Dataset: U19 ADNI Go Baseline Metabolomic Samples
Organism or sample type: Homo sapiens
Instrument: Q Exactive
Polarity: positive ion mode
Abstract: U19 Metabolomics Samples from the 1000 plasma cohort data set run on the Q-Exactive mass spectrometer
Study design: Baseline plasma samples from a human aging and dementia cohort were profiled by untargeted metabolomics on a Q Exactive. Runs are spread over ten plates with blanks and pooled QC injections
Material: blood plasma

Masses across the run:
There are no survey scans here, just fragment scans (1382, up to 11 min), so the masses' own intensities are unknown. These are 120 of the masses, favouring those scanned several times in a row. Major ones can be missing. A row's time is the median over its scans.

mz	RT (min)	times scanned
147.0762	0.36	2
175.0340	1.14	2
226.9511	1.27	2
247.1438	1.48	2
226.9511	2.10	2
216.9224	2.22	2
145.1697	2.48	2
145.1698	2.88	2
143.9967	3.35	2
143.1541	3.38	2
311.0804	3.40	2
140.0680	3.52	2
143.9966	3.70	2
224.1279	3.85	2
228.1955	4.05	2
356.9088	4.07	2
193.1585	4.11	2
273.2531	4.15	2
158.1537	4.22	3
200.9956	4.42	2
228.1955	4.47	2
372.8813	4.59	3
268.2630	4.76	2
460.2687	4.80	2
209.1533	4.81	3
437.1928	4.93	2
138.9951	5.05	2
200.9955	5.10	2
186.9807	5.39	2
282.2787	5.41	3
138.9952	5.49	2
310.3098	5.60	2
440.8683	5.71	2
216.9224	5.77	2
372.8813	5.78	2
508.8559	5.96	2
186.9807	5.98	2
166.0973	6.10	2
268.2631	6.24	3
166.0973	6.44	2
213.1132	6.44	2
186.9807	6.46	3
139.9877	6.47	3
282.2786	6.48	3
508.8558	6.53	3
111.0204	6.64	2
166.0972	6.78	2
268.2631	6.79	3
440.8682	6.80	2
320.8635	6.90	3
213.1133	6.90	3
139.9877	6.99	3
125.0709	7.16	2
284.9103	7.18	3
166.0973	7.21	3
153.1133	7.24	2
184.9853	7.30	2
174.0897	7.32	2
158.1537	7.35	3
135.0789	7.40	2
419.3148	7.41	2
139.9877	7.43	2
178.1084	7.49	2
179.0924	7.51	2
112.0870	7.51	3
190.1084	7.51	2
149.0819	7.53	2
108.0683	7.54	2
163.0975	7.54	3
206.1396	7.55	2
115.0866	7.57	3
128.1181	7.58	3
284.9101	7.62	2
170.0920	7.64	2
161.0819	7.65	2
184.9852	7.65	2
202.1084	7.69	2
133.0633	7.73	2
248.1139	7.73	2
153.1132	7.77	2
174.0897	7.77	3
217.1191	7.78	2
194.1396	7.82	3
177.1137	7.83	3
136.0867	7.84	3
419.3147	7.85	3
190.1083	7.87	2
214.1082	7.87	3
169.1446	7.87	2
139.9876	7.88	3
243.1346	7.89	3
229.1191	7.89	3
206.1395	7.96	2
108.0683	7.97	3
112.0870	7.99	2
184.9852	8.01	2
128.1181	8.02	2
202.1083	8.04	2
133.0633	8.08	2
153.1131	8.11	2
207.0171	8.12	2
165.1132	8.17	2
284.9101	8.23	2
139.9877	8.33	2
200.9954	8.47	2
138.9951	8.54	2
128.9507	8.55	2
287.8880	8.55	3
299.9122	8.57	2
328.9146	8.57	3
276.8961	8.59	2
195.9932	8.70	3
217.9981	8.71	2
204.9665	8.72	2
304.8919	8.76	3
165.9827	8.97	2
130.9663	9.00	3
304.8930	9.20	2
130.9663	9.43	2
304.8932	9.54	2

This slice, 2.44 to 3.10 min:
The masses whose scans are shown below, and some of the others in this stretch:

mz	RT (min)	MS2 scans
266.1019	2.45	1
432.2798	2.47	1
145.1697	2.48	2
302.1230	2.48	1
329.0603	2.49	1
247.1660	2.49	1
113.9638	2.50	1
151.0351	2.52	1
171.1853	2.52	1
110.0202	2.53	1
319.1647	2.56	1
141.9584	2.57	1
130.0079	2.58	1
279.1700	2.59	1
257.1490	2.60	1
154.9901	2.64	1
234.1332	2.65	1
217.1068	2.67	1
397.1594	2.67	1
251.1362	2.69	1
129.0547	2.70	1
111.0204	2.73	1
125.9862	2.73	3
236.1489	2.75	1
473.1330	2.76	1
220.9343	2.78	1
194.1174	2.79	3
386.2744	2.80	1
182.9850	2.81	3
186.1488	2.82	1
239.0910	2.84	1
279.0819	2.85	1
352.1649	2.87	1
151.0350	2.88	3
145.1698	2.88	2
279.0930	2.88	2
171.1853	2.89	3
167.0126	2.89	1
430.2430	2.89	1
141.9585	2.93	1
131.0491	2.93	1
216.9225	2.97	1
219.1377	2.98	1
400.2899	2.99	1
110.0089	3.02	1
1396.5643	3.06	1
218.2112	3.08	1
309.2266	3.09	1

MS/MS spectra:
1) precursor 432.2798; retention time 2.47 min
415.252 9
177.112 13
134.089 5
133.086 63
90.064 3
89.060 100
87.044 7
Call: Likely Nonaethylene glycol, OCCOCCOCCOCCOCCOCCOCCOCCOCCO (C18H38O10, [M+NH4]+). Estimated probability 0.87. Likely class: Organooxygen compounds.
Chance of each structure for C18H38O10 [M+NH4]+:
Nonaethylene glycol, OCCOCCOCCOCCOCCOCCOCCOCCOCCO, p=0.87
other, p=0.13
Peak assignments:
177.112 C8H17O4+ (*CCOCCOCCOCCO)
133.086 C6H13O3+ (*CCOCCOCCO)
89.060 C4H9O2+ (*CCOCCO)
87.044 C4H7O2+

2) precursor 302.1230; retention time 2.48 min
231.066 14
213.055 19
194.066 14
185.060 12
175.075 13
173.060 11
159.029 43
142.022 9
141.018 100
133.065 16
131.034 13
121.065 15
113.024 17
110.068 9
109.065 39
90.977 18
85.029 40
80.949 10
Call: Level 2: P-cresol glucuronide | C13H16O7 | [M+NH4]+ | c1cc(C)ccc1OC1OC(C(=O)O)C(O)C(O)C1O A positional isomer or stereoisomer could give the same spectrum.
Peak assignments:
231.066 C13H11O4+
213.055 C13H9O3+
194.066 C6H12NO6+
185.060 C12H9O2+
175.075 C11H11O2+
173.060 C11H9O2+
159.029 C6H7O5+
141.018 C6H5O4+
133.065 C9H9O+
131.034 C5H7O4+
121.065 C8H9O+
113.024 C5H5O3+
109.065 C7H9O+
85.029 C4H5O2+

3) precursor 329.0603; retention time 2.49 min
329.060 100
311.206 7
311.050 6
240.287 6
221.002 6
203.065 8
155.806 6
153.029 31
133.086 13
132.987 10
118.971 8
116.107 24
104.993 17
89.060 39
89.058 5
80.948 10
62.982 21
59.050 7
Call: Appears at about the same time as scan 2, and together they fit one molecule, C13H16O7, as [M+NH4]+ there and [M+2Na-H]+ here. Without that clue: Neutral losses: H2O to 311.050, C6H8O6 to 153.029. Fragments with one fitting formula: 116.107 C6H14NO+, 89.060 C4H9O2+. Formula: undetermined. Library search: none.

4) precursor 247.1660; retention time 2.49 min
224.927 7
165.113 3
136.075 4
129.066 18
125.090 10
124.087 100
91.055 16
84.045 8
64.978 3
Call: The ion is C12H19N6+. This scan alone may not settle the call. Estimated probability 0.95.
Peak assignments:
124.087 C6H10N3+
91.055 C7H7+

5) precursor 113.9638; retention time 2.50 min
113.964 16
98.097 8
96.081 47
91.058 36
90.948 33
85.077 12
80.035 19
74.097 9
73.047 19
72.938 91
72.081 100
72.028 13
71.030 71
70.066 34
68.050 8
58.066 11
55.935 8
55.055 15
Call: Reads as iron adduct ion (FeC2H4NO+). This scan alone may not settle the call. Estimated probability 0.95.

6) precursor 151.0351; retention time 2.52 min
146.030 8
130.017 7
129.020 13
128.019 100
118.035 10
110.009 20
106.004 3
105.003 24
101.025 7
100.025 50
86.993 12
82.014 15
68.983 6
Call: Reads as magnesium adduct ion (MgC5H7N2O2+). Estimated probability 0.79.

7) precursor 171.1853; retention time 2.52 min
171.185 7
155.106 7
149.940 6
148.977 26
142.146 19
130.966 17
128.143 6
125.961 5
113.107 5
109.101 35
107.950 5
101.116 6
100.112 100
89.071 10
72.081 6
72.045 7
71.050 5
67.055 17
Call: Ion C10H23N2+, likely [M+H]+ of C10H22N2; structure open. Estimated probability 0.85.
Chance of each structure for C10H22N2 [M+H]+:
N,N,N',N'-tetraethylethene-1,2-diamine, CCN(C=CN(CC)CC)CC, p=0.17
other, p=0.83
Peak assignments:
171.185 C10H23N2+ precursor
128.143 C8H18N+
113.107 C6H13N2+
100.112 C6H14N+
72.081 C4H10N+
67.055 C5H7+

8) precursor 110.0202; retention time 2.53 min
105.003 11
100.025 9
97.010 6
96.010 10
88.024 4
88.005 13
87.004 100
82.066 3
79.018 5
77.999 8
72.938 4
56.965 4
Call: Reads as inorganic or metal-containing ion. Estimated probability 0.91.

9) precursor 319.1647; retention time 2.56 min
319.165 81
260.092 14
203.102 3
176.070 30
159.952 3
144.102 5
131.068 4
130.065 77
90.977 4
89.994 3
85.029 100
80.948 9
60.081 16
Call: Tentatively C[N+](C)(C)CC(CC(=O)[O-])OC(=O)Cc1c[nH]c2ccccc12 (C17H22N2O4, [M+H]+). Estimated probability 0.62.
Chance of each structure for C17H22N2O4 [M+H]+:
C[N+](C)(C)CC(CC(=O)[O-])OC(=O)Cc1c[nH]c2ccccc12, p=0.62
other, p=0.38
Peak assignments:
319.165 C17H23N2O4+ precursor
260.092 C14H14NO4+
176.070 C10H10NO2+
144.102 C7H14NO2+
130.065 C9H8N+
85.029 C4H5O2+
60.081 C3H10N+

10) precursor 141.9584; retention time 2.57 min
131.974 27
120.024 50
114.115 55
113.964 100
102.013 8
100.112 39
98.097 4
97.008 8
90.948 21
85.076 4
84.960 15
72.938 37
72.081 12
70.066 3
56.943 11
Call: Reads as inorganic or metal-containing ion. Estimated probability 0.80.

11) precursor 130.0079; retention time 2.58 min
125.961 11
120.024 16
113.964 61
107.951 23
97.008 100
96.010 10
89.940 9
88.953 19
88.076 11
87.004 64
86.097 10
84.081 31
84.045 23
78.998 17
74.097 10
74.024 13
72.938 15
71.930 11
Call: Formula: undetermined. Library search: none.

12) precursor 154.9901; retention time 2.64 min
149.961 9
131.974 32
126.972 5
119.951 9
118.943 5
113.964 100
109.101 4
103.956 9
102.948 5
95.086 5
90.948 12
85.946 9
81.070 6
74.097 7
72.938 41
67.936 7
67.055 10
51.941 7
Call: Reads as inorganic or metal-containing ion. Estimated probability 0.80.

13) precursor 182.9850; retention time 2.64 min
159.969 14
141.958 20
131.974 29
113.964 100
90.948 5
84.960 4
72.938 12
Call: Reads as inorganic or metal-containing ion. Estimated probability 0.80.

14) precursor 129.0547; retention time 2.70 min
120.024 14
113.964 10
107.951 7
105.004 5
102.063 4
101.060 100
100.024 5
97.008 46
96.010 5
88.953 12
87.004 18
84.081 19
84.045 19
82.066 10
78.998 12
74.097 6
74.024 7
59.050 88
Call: Neutral losses: CO to 101.060. Fragments with one fitting formula: 101.060 C5H9O2+, 84.045 C4H6NO+. Formula: undetermined. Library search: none.

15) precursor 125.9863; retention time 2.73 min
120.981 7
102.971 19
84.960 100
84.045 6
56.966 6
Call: Reads as calcium adduct ion (CaC3H4NO2+). Estimated probability 0.65.

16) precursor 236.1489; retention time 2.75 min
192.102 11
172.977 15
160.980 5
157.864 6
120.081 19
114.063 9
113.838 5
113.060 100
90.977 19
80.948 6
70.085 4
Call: Ion C10H22NO5+, likely [M+NH4]+ of C10H18O5; structure open. Estimated probability 0.86.
Chance of each structure for C10H18O5 [M+NH4]+:
2-[2-(2-hydroxyethoxy)ethoxy]ethyl 2-methylprop-2-enoate, C=C(C)C(=O)OCCOCCOCCO, p=0.13
O=C(OCCOCCOCCO)C1CC1 (in silico), p=0.06
2-[2-(2-hydroxyethoxy)ethoxy]ethyl (E)-but-2-enoate, CC=CC(=O)OCCOCCOCCO, p=0.03
other, p=0.78
Peak assignments:
113.060 C6H9O2+

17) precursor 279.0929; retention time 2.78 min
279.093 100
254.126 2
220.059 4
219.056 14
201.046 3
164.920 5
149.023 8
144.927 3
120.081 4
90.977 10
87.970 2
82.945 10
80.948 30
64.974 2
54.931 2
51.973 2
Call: Fragments with one fitting formula: 120.081 C8H10N+. Formula: undetermined. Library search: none.

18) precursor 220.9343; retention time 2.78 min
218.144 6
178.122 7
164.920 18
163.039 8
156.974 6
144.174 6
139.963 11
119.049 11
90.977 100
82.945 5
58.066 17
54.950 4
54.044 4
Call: Reads as inorganic or metal-containing ion. This scan alone may not settle the call. Estimated probability 0.78.

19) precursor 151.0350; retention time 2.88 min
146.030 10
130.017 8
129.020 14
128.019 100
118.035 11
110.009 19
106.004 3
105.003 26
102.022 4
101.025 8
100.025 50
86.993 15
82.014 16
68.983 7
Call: Reads as magnesium adduct ion (MgC5H7N2O2+). Estimated probability 0.79.

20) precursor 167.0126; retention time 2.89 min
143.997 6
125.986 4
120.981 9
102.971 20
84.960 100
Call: Reads as inorganic or metal-containing ion. Estimated probability 0.80.

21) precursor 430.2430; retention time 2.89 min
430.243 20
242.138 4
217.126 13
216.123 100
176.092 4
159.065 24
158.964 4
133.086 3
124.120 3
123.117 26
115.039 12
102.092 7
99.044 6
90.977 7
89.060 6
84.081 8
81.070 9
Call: Likely COC(=O)CCC(=O)OCCN1C(C)(C)CC(OC(=O)CCC(=O)OC)CC1(C)C (C21H35NO8, [M+H]+). Estimated probability 0.78. Likely class: Carboxylic acids and derivatives.
Chance of each structure for C21H35NO8 [M+H]+:
COC(=O)CCC(=O)OCCN1C(C)(C)CC(OC(=O)CCC(=O)OC)CC1(C)C, p=0.78
other, p=0.22
Peak assignments:
430.243 C21H36NO8+ precursor
216.123 C10H18NO4+
176.092 C7H14NO4+
159.065 C7H11O4+ (*CCOC(=O)CCC(=O)OC)
123.117 C9H15+
115.039 C5H7O3+ (*C(=O)CCC(=O)OC)
102.092 C5H12NO+
99.044 C5H7O2+
89.060 C4H9O2+ (*CCC(=O)OC)
84.081 C5H10N+ tetrahydropyridinium (piperidine type)
81.070 C6H9+

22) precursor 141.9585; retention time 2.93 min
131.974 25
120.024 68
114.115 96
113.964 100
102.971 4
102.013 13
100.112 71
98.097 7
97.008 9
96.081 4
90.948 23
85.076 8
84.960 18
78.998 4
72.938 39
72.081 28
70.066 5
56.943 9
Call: Reads as iron adduct ion (FeC3H4NO2+). Estimated probability 0.97.

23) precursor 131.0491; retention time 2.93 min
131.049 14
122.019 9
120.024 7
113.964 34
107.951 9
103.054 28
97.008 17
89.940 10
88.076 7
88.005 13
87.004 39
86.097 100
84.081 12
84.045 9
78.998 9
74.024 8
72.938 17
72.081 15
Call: Neutral losses: CO to 103.054. Fragments with one fitting formula: 103.054 C8H7+. Formula: undetermined. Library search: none.

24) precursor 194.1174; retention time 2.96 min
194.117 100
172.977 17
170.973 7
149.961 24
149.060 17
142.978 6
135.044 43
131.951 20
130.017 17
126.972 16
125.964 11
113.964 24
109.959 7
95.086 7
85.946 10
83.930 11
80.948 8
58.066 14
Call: The ion is C11H16NO2+. This scan alone may not settle the call.

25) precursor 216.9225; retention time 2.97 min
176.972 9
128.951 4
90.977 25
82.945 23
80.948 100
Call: Reads as salt cluster ion (C2O2ClF3Na3+). Estimated probability 0.97.

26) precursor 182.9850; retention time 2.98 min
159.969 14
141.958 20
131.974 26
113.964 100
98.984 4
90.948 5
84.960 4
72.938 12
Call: Reads as inorganic or metal-containing ion. Estimated probability 0.80.

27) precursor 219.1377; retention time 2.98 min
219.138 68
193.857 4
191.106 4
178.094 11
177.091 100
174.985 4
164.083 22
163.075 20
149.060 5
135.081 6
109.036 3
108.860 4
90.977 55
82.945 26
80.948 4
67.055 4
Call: Ion C14H19O2+, likely [M+H]+ of C14H18O2; structure open. Estimated probability 0.73.
Chance of each structure for C14H18O2 [M+H]+:
2,2,7,7-tetramethyl-3,6-dihydrofuro[3,2-g][1]benzofuran, CC1(C)Cc2ccc3c(c2O1)OC(C)(C)C3, p=0.37
2,2-dimethyl-7-(2-methylprop-2-enoxy)-3H-1-benzofuran, C=C(C)COc1cccc2c1OC(C)(C)C2, p=0.16
3,8-dimethyl-2,3,4,7,8,9-hexahydropyrano[2,3-g]chromene, CC1COc2cc3c(cc2C1)OCC(C)C3, p=0.06
other, p=0.41
Peak assignments:
219.138 C14H19O2+ precursor
177.091 C11H13O2+
164.083 C10H12O2+•
163.075 C10H11O2+
149.060 C9H9O2+
135.081 C9H11O+

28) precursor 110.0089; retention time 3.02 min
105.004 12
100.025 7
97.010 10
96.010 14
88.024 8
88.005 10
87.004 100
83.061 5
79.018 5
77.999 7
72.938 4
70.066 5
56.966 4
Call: Reads as magnesium adduct ion (MgC3H4NO2+). Estimated probability 0.94.

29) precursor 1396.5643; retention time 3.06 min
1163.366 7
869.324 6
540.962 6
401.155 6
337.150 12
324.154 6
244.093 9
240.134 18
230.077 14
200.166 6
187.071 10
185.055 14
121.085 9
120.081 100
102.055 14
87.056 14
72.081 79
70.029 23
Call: Fragments with one fitting formula: 120.081 C8H10N+, 102.055 C4H8NO2+, 87.056 C3H7N2O+. Formula: undetermined. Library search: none.

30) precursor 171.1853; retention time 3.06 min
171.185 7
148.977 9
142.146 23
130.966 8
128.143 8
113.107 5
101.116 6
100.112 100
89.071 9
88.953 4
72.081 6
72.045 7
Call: Ion C10H23N2+, likely [M+H]+ of C10H22N2; structure open. Estimated probability 0.89.
Chance of each structure for C10H22N2 [M+H]+:
N,N,N',N'-tetraethylethene-1,2-diamine, CCN(C=CN(CC)CC)CC, p=0.17
other, p=0.83
Peak assignments:
171.185 C10H23N2+ precursor
128.143 C8H18N+
113.107 C6H13N2+
100.112 C6H14N+
72.081 C4H10N+

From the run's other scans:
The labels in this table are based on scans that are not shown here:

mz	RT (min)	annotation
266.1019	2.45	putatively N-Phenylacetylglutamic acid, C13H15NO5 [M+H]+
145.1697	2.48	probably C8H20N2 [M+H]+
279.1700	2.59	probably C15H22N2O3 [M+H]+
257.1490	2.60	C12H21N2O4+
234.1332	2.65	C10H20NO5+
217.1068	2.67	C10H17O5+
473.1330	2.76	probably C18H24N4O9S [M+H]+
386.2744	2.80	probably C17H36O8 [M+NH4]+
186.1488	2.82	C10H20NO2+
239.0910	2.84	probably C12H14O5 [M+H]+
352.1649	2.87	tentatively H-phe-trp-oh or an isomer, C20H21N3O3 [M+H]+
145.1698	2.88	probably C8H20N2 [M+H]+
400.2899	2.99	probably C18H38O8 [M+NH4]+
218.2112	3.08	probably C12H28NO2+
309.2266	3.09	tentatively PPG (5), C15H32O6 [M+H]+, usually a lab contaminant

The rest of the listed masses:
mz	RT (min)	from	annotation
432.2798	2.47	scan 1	likely Nonaethylene glycol, C18H38O10 [M+NH4]+, usually a lab contaminant
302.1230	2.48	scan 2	putatively P-cresol glucuronide or an isomer, C13H16O7 [M+NH4]+
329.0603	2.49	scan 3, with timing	probably [M+2Na-H]+ of the molecule that gives 302.1230 (putatively P-cresol glucuronide or an isomer)
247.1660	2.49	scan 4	probably C12H19N6+
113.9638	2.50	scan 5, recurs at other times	probably an iron adduct ion (perhaps background, or a peak's tail)
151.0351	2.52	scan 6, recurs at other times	probably a magnesium adduct ion (perhaps background, or a peak's tail)
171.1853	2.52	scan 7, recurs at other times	probably C10H22N2 [M+H]+ (perhaps background, or a peak's tail)
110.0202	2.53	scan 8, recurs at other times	probably an inorganic or metal-containing ion (perhaps background, or a peak's tail)
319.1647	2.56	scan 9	tentatively C[N+](C)(C)CC(CC(=O)[O-])OC(=O)Cc1c[nH]c2ccccc12, C17H22N2O4 [M+H]+
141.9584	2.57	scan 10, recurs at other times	probably an inorganic or metal-containing ion (perhaps background, or a peak's tail)
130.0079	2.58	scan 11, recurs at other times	unlabelled (perhaps background, or a peak's tail)
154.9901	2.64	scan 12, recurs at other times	probably an inorganic or metal-containing ion (perhaps background, or a peak's tail)
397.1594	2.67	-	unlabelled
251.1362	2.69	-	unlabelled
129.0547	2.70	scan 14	unlabelled
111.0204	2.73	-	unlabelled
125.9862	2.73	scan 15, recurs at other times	probably a calcium adduct ion (perhaps background, or a peak's tail)
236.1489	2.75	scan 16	probably C10H18O5 [M+NH4]+
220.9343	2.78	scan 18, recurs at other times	probably an inorganic or metal-containing ion (perhaps background, or a peak's tail)
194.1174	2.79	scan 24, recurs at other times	probably C11H16NO2+ (perhaps background, or a peak's tail)
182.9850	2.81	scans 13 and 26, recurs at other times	probably an inorganic or metal-containing ion (perhaps background, or a peak's tail)
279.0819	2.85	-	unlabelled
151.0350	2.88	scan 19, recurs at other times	probably a magnesium adduct ion (perhaps background, or a peak's tail)
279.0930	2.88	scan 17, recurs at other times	unlabelled (perhaps background, or a peak's tail)
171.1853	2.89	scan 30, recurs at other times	probably C10H22N2 [M+H]+ (perhaps background, or a peak's tail)
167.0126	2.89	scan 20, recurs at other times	probably an inorganic or metal-containing ion (perhaps background, or a peak's tail)
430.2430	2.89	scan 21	likely COC(=O)CCC(=O)OCCN1C(C)(C)CC(OC(=O)CCC(=O)OC)CC1(C)C, C21H35NO8 [M+H]+, usually a lab contaminant
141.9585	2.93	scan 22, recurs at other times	probably an iron adduct ion (perhaps background, or a peak's tail)
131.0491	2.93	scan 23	unlabelled
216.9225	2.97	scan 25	probably a salt cluster ion
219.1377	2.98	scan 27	probably C14H18O2 [M+H]+
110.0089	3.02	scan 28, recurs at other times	probably a magnesium adduct ion (perhaps background, or a peak's tail)
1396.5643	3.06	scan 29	unlabelled

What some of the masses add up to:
- At 2.48 min, 2 masses probably come from one molecule, putatively P-cresol glucuronide or an isomer (C13H16O7): 302.1230 [M+NH4]+ and 329.0603 [M+2Na-H]+.